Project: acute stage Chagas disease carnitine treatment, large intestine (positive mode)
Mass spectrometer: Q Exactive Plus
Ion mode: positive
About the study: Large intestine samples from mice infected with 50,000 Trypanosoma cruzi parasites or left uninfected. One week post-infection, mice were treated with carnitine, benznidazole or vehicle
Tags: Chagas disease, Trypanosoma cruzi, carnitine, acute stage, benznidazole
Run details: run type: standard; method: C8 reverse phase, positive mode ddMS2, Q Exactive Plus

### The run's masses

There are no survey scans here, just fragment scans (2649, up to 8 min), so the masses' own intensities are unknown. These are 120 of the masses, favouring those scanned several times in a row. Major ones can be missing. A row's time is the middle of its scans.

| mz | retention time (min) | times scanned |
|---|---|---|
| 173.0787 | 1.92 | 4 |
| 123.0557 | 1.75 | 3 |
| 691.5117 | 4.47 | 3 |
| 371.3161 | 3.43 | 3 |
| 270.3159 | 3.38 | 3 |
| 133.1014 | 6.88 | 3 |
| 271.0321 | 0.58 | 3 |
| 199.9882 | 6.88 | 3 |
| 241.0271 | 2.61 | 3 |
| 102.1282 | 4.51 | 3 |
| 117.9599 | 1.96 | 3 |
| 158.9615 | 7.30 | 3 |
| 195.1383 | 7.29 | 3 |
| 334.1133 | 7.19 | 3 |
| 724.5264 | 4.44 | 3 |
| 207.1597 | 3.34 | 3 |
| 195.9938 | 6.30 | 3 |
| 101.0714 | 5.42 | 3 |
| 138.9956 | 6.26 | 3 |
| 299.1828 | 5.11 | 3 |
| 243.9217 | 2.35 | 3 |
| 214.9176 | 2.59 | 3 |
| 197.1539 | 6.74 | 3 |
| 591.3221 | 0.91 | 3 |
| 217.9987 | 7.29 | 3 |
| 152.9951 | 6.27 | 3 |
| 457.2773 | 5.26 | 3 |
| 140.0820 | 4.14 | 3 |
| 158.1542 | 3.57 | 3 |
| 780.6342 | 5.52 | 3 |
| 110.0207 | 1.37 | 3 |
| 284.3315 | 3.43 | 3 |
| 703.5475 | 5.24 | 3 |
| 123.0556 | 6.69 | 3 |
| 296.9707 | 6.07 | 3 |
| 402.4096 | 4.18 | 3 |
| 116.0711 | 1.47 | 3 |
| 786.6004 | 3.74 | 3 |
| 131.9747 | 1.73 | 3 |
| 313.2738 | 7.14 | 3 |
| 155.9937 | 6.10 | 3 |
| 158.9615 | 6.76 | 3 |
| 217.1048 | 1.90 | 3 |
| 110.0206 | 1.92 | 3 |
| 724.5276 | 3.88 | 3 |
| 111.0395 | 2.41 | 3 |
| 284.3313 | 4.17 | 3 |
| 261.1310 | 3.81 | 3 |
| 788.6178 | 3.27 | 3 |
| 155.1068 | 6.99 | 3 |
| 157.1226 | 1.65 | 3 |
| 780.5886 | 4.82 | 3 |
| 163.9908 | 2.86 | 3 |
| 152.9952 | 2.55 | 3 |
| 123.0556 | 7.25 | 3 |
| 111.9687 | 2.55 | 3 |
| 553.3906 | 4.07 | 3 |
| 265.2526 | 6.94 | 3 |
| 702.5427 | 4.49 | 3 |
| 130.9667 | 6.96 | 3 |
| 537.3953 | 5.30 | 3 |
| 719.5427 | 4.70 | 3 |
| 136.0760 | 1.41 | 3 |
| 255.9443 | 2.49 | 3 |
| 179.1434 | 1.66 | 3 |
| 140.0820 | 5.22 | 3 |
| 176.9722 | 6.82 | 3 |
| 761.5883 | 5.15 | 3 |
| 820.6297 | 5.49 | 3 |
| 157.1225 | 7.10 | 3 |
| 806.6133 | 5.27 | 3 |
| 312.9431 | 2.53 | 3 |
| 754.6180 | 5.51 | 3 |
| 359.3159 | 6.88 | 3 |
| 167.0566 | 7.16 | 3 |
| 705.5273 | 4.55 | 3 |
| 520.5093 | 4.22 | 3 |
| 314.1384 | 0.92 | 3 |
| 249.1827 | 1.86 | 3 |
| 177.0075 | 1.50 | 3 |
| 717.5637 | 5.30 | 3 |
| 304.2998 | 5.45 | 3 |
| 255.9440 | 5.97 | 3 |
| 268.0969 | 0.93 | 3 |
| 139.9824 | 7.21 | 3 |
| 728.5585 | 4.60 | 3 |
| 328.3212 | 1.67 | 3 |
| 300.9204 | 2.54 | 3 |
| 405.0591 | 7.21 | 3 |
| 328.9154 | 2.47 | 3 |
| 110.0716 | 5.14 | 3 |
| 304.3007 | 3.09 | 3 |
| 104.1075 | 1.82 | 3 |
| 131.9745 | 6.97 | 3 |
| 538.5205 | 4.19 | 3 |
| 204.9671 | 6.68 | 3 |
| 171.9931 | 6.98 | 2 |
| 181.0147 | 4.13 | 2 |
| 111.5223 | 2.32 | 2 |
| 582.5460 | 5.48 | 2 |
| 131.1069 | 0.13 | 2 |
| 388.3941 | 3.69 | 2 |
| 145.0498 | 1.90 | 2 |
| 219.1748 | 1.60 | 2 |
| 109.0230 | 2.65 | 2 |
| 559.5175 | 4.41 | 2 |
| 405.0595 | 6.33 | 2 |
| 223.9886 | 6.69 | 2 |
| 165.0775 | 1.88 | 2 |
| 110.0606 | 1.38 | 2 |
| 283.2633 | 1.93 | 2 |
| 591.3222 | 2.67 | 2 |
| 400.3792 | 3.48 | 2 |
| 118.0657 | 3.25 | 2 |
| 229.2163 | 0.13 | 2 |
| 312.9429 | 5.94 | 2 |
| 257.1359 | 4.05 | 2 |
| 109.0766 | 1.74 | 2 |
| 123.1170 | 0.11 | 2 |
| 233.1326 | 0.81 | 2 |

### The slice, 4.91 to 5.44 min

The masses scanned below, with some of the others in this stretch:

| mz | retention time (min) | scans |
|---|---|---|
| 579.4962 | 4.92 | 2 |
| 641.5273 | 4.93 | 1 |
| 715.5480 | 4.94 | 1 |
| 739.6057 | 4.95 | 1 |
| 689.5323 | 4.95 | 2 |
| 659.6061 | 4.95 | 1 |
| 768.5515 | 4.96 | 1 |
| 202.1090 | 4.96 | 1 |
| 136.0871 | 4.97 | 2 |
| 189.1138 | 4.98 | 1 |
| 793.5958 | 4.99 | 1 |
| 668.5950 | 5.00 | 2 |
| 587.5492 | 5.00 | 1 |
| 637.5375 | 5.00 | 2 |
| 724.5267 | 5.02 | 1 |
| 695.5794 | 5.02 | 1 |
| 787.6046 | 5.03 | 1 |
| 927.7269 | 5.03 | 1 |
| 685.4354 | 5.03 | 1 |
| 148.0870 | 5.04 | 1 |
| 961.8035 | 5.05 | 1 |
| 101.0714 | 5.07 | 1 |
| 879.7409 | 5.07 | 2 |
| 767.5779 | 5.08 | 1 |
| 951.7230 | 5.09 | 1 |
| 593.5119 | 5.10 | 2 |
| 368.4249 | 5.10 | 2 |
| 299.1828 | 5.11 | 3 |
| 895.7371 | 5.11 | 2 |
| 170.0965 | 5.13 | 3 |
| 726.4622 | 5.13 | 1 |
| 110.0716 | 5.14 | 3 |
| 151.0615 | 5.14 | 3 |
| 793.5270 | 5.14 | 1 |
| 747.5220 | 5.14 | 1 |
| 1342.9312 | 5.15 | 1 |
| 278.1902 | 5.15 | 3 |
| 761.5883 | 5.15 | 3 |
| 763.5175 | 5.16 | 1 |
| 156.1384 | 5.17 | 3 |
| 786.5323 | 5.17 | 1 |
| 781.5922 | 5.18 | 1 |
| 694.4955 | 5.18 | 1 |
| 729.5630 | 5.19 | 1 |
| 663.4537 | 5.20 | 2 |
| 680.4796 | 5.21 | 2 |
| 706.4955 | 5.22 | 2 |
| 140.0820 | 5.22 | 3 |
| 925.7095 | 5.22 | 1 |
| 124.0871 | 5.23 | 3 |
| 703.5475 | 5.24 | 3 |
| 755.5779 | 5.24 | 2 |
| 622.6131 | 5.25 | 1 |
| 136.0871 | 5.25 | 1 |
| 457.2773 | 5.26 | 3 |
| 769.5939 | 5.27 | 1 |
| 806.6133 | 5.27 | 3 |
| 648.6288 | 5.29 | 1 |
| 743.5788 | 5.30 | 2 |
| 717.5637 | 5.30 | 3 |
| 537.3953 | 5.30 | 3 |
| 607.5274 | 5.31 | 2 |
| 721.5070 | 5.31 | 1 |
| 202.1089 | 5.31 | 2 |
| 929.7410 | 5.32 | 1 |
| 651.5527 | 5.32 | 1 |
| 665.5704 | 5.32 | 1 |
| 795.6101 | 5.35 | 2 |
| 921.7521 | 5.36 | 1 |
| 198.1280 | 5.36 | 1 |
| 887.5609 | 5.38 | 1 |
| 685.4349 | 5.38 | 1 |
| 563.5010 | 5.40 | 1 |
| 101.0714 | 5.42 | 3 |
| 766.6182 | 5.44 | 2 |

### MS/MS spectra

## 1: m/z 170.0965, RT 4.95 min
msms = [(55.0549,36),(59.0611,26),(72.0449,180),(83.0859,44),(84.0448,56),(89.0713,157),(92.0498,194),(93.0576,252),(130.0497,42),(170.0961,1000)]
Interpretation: The ion is C12H12N+.

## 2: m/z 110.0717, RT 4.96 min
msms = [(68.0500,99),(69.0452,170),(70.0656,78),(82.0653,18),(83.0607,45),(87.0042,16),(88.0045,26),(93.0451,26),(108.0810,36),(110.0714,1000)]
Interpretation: The ion is C5H8N3+. Estimated probability 1.00.
Annotated peaks:
  68.0500 = C4H6N+ loss of CH2N2
  69.0452 = C3H5N2+ loss of C2H3N
  70.0656 = C4H8N+ loss of CN2
  83.0607 = C4H7N2+ loss of HCN
  93.0451 = C5H5N2+ loss of NH3
  110.0714 = precursor

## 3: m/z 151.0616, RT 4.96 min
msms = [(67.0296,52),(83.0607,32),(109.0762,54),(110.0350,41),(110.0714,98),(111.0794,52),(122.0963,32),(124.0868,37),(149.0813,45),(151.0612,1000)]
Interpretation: The ion is C6H7N4O+. This scan alone may not settle the call.

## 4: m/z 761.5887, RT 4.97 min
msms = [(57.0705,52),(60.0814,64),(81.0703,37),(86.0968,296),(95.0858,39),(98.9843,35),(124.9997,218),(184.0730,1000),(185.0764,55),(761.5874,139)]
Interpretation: Tentative composition C42H83NO8P+. The selected precursor is its M+1 isotope peak. Estimated probability 0.81.

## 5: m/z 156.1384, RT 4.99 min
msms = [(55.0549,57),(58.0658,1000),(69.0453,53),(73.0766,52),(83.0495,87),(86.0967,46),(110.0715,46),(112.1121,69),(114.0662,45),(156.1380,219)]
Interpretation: [M+H]+ of C9H17NO, probably Triacetonamine, CC1(C)CC(=O)CC(C)(C)N1. Estimated probability 0.82.
Annotated peaks:
  55.0549 = C4H7+
  58.0658 = C3H8N+ loss of C6H10O
  83.0495 = C5H7O+ loss of C4H11N
  86.0967 = C5H12N+ loss of C4H6O
  112.1121 = C7H14N+ loss of C2H4O
  156.1380 = precursor
Chance of each structure for C9H17NO [M+H]+:
  Triacetonamine, CC1(C)CC(=O)CC(C)(C)N1 0.82
  other 0.18

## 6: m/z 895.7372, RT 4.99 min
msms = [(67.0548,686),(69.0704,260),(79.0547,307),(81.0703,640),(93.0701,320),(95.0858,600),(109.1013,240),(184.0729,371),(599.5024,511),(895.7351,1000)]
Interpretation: By mass alone: 109.1013 C8H13+, 95.0858 C7H11+, 93.0701 C7H9+, 81.0703 C6H9+, 79.0547 C6H7+, 69.0704 C5H9+, 67.0548 C5H7+. No confident formula. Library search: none.

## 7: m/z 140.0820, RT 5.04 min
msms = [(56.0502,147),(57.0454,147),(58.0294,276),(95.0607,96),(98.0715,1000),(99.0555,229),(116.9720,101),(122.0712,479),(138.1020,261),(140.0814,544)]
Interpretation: The ion is C6H10N3O+. Estimated probability 0.99.
Annotated peaks:
  56.0502 = C3H6N+ loss of C3H4N2O
  57.0454 = C2H5N2+ loss of C4H5NO
  58.0294 = C2H4NO+ loss of C4H6N2
  95.0607 = C5H7N2+ loss of CH3NO
  98.0715 = C4H8N3+ loss of C2H2O
  99.0555 = C4H7N2O+ loss of C2H3N
  122.0712 = C6H8N3+ loss of H2O
  140.0814 = precursor

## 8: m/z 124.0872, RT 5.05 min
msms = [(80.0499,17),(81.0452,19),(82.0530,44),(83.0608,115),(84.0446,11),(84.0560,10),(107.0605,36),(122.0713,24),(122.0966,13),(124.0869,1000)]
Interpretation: The ion is C6H10N3+. Estimated probability 1.00.
Annotated peaks:
  80.0499 = C5H6N+ loss of CH4N2
  81.0452 = C4H5N2+ loss of C2H5N
  83.0608 = C4H7N2+ loss of C2H3N
  107.0605 = C6H7N2+ loss of NH3
  124.0869 = precursor

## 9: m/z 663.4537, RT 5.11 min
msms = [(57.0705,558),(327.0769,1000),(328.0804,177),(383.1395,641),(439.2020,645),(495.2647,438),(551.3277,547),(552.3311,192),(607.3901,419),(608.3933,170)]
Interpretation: Precursor loses C4H8 to 607.3901. By mass alone: 57.0705 C4H9+. No confident formula. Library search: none.

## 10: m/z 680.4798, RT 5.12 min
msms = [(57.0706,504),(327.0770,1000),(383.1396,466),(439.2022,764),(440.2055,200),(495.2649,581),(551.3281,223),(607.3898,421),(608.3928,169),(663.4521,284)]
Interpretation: Tentative composition C42H67NO4P+. Estimated probability 0.85. Likely class: Organic phosphoric acids and derivatives.
Annotated peaks:
  57.0706 = C4H9+
  383.1396 = C22H24O4P+
  439.2022 = C26H32O4P+
  495.2649 = C30H40O4P+
  551.3281 = C34H48O4P+
  607.3898 = C38H56O4P+ loss of C4H11N
  663.4521 = C42H64O4P+ loss of NH3

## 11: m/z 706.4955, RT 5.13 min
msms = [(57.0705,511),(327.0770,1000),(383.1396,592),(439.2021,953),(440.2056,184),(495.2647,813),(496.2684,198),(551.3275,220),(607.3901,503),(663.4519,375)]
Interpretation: By mass alone: 57.0705 C4H9+. No confident formula. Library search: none.

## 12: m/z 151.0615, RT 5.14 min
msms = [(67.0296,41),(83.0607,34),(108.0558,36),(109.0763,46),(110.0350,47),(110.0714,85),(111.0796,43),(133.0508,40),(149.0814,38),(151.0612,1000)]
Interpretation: The ion is C6H7N4O+.

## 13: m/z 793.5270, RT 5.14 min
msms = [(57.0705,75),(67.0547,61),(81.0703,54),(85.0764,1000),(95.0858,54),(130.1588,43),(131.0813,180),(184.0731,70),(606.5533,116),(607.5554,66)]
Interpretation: By mass alone: 131.0813 C5H11N2O2+, 95.0858 C7H11+, 85.0764 C4H9N2+, 81.0703 C6H9+, 67.0547 C5H7+, 57.0705 C4H9+. No confident formula. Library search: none.

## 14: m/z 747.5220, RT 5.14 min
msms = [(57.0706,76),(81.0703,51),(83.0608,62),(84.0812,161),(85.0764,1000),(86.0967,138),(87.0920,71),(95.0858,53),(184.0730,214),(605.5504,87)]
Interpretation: By mass alone: 95.0858 C7H11+, 87.0920 C4H11N2+, 86.0967 C5H12N+, 85.0764 C4H9N2+, 84.0812 C5H10N+, 83.0608 C4H7N2+, 81.0703 C6H9+, 57.0706 C4H9+. No confident formula. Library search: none.

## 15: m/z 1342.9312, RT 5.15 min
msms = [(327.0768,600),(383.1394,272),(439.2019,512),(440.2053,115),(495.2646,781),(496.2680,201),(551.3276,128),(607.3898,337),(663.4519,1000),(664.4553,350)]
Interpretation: The ion is C84H130NO8P2+. Another ion of the same compound would help confirm this.

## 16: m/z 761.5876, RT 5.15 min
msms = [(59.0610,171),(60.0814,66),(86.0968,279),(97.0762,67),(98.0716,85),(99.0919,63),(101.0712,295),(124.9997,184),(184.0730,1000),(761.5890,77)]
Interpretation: Tentative composition C42H83NO8P+. Estimated probability 0.87. Likely class: Glycerophospholipids. The selected precursor is its M+1 isotope peak.

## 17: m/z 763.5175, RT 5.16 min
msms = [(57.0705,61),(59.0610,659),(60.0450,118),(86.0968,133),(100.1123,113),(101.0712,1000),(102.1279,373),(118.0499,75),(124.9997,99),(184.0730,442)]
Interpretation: By mass alone: 118.0499 C4H8NO3+, 102.1279 C6H16N+, 101.0712 C4H9N2O+, 100.1123 C6H14N+, 86.0968 C5H12N+, 60.0450 C2H6NO+, 59.0610 C2H7N2+, 57.0705 C4H9+. No confident formula. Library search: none.

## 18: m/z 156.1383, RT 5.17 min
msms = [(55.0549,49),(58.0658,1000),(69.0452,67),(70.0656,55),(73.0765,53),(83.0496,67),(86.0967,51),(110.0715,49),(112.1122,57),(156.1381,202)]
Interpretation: [M+H]+ of C9H17NO, probably Triacetonamine, CC1(C)CC(=O)CC(C)(C)N1. Estimated probability 0.82.
Annotated peaks:
  55.0549 = C4H7+
  58.0658 = C3H8N+ loss of C6H10O
  70.0656 = C4H8N+ loss of C5H10O
  83.0496 = C5H7O+ loss of C4H11N
  86.0967 = C5H12N+ loss of C4H6O
  112.1122 = C7H14N+ loss of C2H4O
  156.1381 = precursor
Chance of each structure for C9H17NO [M+H]+:
  Triacetonamine, CC1(C)CC(=O)CC(C)(C)N1 0.82
  other 0.18

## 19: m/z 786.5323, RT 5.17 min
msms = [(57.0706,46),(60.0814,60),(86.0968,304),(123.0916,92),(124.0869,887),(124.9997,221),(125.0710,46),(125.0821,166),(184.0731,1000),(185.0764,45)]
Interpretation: By mass alone: 125.0821 C5H9N4+, 124.0869 C6H10N3+, 123.0916 C7H11N2+, 86.0968 C5H12N+, 60.0814 C3H10N+. No confident formula. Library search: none.

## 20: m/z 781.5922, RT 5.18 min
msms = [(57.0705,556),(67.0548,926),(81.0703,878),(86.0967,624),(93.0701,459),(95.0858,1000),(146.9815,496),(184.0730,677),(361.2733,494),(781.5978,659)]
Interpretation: Tentative composition C45H83NO7P+. The selected precursor is its M+1 isotope peak. Estimated probability 0.76.

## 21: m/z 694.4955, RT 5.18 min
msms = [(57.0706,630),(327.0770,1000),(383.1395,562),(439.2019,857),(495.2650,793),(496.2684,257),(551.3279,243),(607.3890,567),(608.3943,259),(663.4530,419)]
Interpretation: Precursor loses CH5N to 663.4530. By mass alone: 57.0706 C4H9+. No confident formula. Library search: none.

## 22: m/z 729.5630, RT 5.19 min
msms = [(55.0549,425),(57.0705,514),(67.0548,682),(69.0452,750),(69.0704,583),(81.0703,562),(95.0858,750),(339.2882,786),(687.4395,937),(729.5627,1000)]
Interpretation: Ion C41H79NO7P+, likely [M+H]+ of C41H78NO7P; structure open. Estimated probability 0.79. Likely class: Glycerophospholipids. The selected precursor is its M+1 isotope peak.

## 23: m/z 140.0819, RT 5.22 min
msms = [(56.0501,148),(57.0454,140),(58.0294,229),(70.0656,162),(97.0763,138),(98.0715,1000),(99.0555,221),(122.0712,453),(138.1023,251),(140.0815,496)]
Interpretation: Ion C6H10N3O+, likely [M+H]+ of C6H9N3O; structure open. Estimated probability 0.85.
Annotated peaks:
  56.0501 = C3H6N+ loss of C3H4N2O
  57.0454 = C2H5N2+ loss of C4H5NO
  58.0294 = C2H4NO+ loss of C4H6N2
  70.0656 = C4H8N+ loss of C2H2N2O
  97.0763 = C5H9N2+ loss of HNCO
  98.0715 = C4H8N3+ loss of C2H2O
  99.0555 = C4H7N2O+ loss of C2H3N
  122.0712 = C6H8N3+ loss of H2O
  140.0815 = precursor

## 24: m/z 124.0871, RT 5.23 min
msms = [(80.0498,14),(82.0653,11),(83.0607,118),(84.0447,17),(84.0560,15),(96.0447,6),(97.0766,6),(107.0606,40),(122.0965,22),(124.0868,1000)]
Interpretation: The ion is C6H10N3+. Estimated probability 1.00. Likely class: Diazines.
Annotated peaks:
  80.0498 = C5H6N+ loss of CH4N2
  82.0653 = C5H8N+ loss of CH2N2
  83.0607 = C4H7N2+ loss of C2H3N
  84.0560 = C3H6N3+ loss of C3H4
  97.0766 = C5H9N2+ loss of HCN
  107.0606 = C6H7N2+ loss of NH3
  124.0868 = precursor

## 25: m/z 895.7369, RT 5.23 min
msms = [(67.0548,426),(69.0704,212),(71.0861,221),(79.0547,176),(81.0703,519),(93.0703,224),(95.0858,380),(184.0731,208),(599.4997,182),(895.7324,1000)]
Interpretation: By mass alone: 95.0858 C7H11+, 93.0703 C7H9+, 81.0703 C6H9+, 79.0547 C6H7+, 71.0861 C5H11+, 69.0704 C5H9+, 67.0548 C5H7+. No confident formula. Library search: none.

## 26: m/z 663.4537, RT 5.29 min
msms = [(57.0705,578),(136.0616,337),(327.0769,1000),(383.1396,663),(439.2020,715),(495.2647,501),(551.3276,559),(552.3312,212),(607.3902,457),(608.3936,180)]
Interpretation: Precursor loses C4H8 to 607.3902. By mass alone: 57.0705 C4H9+. No confident formula. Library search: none.

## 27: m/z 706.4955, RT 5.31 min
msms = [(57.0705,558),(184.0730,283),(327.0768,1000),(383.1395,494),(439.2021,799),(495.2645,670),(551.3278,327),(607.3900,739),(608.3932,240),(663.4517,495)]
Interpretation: By mass alone: 57.0705 C4H9+. No confident formula. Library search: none.

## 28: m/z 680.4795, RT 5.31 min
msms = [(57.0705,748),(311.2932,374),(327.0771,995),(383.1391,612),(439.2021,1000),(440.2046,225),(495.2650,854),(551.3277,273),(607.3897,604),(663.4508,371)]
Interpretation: [M+NH4]+ of C42H63O4P, probably Tris(2,4-di-tert-butylphenyl)phosphate, CC(C)(C)c1ccc(OP(=O)(Oc2ccc(C(C)(C)C)cc2C(C)(C)C)Oc2ccc(C(C)(C)C)cc2C(C)(C)C)c(C(C)(C)C)c1. Estimated probability 0.71. Likely class: Organic phosphoric acids and derivatives.
Annotated peaks:
  57.0705 = C4H9+
  327.0771 = C18H16O4P+
  439.2021 = C26H32O4P+
  495.2650 = C30H40O4P+
  551.3277 = C34H48O4P+
  607.3897 = C38H56O4P+ loss of C4H11N
Chance of each structure for C42H63O4P [M+NH4]+:
  Tris(2,4-di-tert-butylphenyl)phosphate, CC(C)(C)c1ccc(OP(=O)(Oc2ccc(C(C)(C)C)cc2C(C)(C)C)Oc2ccc(C(C)(C)C)cc2C(C)(C)C)c(C(C)(C)C)c1 0.71
  other 0.29

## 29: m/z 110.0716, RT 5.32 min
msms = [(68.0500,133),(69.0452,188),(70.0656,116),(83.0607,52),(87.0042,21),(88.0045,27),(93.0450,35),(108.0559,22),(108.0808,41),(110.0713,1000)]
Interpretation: The ion is C5H8N3+. Estimated probability 1.00.
Annotated peaks:
  68.0500 = C4H6N+ loss of CH2N2
  69.0452 = C3H5N2+ loss of C2H3N
  70.0656 = C4H8N+ loss of CN2
  83.0607 = C4H7N2+ loss of HCN
  93.0450 = C5H5N2+ loss of NH3
  110.0713 = precursor

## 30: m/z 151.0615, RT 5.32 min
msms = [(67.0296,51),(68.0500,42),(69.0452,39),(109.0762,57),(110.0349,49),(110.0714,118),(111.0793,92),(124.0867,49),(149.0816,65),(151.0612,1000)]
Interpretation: The ion is C6H7N4O+.

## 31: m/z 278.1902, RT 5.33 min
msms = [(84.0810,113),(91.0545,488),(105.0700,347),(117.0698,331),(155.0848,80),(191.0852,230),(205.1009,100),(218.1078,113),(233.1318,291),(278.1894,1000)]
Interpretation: The ion is C20H24N+. Estimated probability 1.00. Likely class: Dibenzocycloheptenes.
Annotated peaks:
  84.0810 = C5H10N+
  91.0545 = C7H7+
  105.0700 = C8H9+
  117.0698 = C9H9+
  155.0848 = C12H11+
  191.0852 = C15H11+ loss of C5H13N
  205.1009 = C16H13+ loss of C4H11N
  233.1318 = C18H17+ loss of C2H7N
  278.1894 = precursor

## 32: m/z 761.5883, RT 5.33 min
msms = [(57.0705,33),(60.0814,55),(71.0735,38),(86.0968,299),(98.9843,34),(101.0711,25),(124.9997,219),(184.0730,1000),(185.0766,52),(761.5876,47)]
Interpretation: Tentative composition C42H83NO8P+. The selected precursor is its M+1 isotope peak. Estimated probability 0.78.

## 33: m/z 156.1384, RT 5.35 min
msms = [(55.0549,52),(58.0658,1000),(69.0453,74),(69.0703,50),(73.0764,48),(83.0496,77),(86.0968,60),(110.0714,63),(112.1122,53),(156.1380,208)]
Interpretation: [M+H]+ of C9H17NO, probably Triacetonamine, CC1(C)CC(=O)CC(C)(C)N1. Estimated probability 0.82.
Annotated peaks:
  55.0549 = C4H7+
  58.0658 = C3H8N+ loss of C6H10O
  69.0703 = C5H9+ loss of C4H9NO
  83.0496 = C5H7O+ loss of C4H11N
  86.0968 = C5H12N+ loss of C4H6O
  112.1122 = C7H14N+ loss of C2H4O
  156.1380 = precursor
Chance of each structure for C9H17NO [M+H]+:
  Triacetonamine, CC1(C)CC(=O)CC(C)(C)N1 0.82
  other 0.18

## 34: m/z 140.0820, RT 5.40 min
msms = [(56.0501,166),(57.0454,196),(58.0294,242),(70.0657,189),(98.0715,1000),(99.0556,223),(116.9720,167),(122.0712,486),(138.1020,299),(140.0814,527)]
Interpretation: Ion C6H10N3O+, likely [M+H]+ of C6H9N3O; structure open. Estimated probability 0.85.
Annotated peaks:
  56.0501 = C3H6N+ loss of C3H4N2O
  57.0454 = C2H5N2+ loss of C4H5NO
  58.0294 = C2H4NO+ loss of C4H6N2
  70.0657 = C4H8N+ loss of C2H2N2O
  98.0715 = C4H8N3+ loss of C2H2O
  99.0556 = C4H7N2O+ loss of C2H3N
  122.0712 = C6H8N3+ loss of H2O
  140.0814 = precursor

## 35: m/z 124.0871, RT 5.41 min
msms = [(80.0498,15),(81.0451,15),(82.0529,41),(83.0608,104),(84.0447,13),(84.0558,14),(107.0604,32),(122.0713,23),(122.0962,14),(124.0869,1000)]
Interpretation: The ion is C6H10N3+. Estimated probability 1.00. Likely class: Diazines.
Annotated peaks:
  80.0498 = C5H6N+ loss of CH4N2
  81.0451 = C4H5N2+ loss of C2H5N
  83.0608 = C4H7N2+ loss of C2H3N
  84.0558 = C3H6N3+ loss of C3H4
  107.0604 = C6H7N2+ loss of NH3
  124.0869 = precursor

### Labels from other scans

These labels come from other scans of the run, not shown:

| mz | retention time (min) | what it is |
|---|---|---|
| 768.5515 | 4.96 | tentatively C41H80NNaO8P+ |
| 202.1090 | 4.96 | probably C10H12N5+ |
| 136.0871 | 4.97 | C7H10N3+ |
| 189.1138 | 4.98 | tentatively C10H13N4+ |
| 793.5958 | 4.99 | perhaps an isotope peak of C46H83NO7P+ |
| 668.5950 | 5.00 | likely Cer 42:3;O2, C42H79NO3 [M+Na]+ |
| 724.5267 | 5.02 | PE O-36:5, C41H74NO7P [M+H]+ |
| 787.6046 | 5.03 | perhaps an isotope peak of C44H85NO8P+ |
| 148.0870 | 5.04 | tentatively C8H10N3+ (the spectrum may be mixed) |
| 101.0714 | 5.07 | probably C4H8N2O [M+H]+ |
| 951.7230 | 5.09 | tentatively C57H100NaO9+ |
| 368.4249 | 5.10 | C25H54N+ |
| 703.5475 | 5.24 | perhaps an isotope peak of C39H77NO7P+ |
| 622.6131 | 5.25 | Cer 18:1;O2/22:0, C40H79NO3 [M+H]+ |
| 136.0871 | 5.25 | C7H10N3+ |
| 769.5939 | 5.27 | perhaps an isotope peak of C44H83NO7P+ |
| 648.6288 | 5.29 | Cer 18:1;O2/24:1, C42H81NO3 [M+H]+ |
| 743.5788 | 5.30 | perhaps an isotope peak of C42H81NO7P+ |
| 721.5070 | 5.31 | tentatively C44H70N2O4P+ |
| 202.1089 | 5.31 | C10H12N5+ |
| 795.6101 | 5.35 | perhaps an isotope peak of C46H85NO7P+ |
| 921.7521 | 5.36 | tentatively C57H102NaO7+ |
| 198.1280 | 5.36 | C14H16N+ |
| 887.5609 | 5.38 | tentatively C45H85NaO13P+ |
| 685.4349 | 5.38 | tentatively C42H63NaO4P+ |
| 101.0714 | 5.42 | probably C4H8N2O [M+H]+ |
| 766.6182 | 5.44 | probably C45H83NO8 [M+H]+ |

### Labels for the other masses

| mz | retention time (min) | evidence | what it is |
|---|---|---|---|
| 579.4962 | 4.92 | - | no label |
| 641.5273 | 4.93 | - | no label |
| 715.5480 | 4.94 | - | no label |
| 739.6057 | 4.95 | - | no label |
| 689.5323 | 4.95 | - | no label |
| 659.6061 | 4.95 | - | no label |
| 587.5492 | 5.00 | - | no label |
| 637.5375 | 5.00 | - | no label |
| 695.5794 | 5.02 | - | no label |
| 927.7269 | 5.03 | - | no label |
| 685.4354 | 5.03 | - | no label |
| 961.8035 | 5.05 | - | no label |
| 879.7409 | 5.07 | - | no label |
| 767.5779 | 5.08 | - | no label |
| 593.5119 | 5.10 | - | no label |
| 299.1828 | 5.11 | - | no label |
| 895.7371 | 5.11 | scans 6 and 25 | no label |
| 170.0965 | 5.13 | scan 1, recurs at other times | probably C12H12N+ (perhaps background, or a peak's tail) |
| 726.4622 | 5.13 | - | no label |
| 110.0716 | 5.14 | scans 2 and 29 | C5H8N3+ |
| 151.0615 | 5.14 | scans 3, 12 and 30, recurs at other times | probably C6H7N4O+ (perhaps background, or a peak's tail) |
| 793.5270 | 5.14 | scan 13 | no label |
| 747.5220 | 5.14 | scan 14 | no label |
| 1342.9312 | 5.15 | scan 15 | probably C84H130NO8P2+ |
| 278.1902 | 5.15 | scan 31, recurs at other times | C20H24N+ (perhaps background, or a peak's tail) |
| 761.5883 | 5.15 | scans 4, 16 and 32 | perhaps an isotope peak of C42H83NO8P+ |
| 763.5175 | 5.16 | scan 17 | no label |
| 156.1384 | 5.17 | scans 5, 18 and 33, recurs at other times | likely Triacetonamine, C9H17NO [M+H]+, usually a lab contaminant (perhaps background, or a peak's tail) |
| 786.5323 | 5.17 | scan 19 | no label |
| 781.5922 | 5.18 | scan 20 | perhaps an isotope peak of C45H83NO7P+ |
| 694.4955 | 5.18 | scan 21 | no label |
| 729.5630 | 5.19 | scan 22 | perhaps an isotope peak of C41H79NO7P+ |
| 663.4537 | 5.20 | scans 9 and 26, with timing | probably [M+H]+ of the molecule that gives 680.4796 (likely Tris(2,4-di-tert-butylphenyl)phosphate), usually a lab contaminant |
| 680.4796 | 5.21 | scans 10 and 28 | likely Tris(2,4-di-tert-butylphenyl)phosphate, C42H63O4P [M+NH4]+, usually a lab contaminant |
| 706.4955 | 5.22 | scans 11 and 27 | no label |
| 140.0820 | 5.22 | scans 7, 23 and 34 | probably C6H9N3O [M+H]+ |
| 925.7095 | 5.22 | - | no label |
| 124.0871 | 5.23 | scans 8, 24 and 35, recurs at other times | C6H10N3+ (perhaps background, or a peak's tail) |
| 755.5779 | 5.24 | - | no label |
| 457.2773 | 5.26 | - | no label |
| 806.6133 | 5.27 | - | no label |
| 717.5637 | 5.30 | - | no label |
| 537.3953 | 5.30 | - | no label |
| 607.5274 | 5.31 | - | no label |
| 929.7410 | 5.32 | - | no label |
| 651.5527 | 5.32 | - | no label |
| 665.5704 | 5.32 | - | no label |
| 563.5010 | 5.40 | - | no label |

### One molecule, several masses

- At 5.21 min, 2 masses probably come from one molecule, likely Tris(2,4-di-tert-butylphenyl)phosphate (C42H63O4P), usually a lab contaminant: 680.4796 [M+NH4]+ and 663.4537 [M+H]+.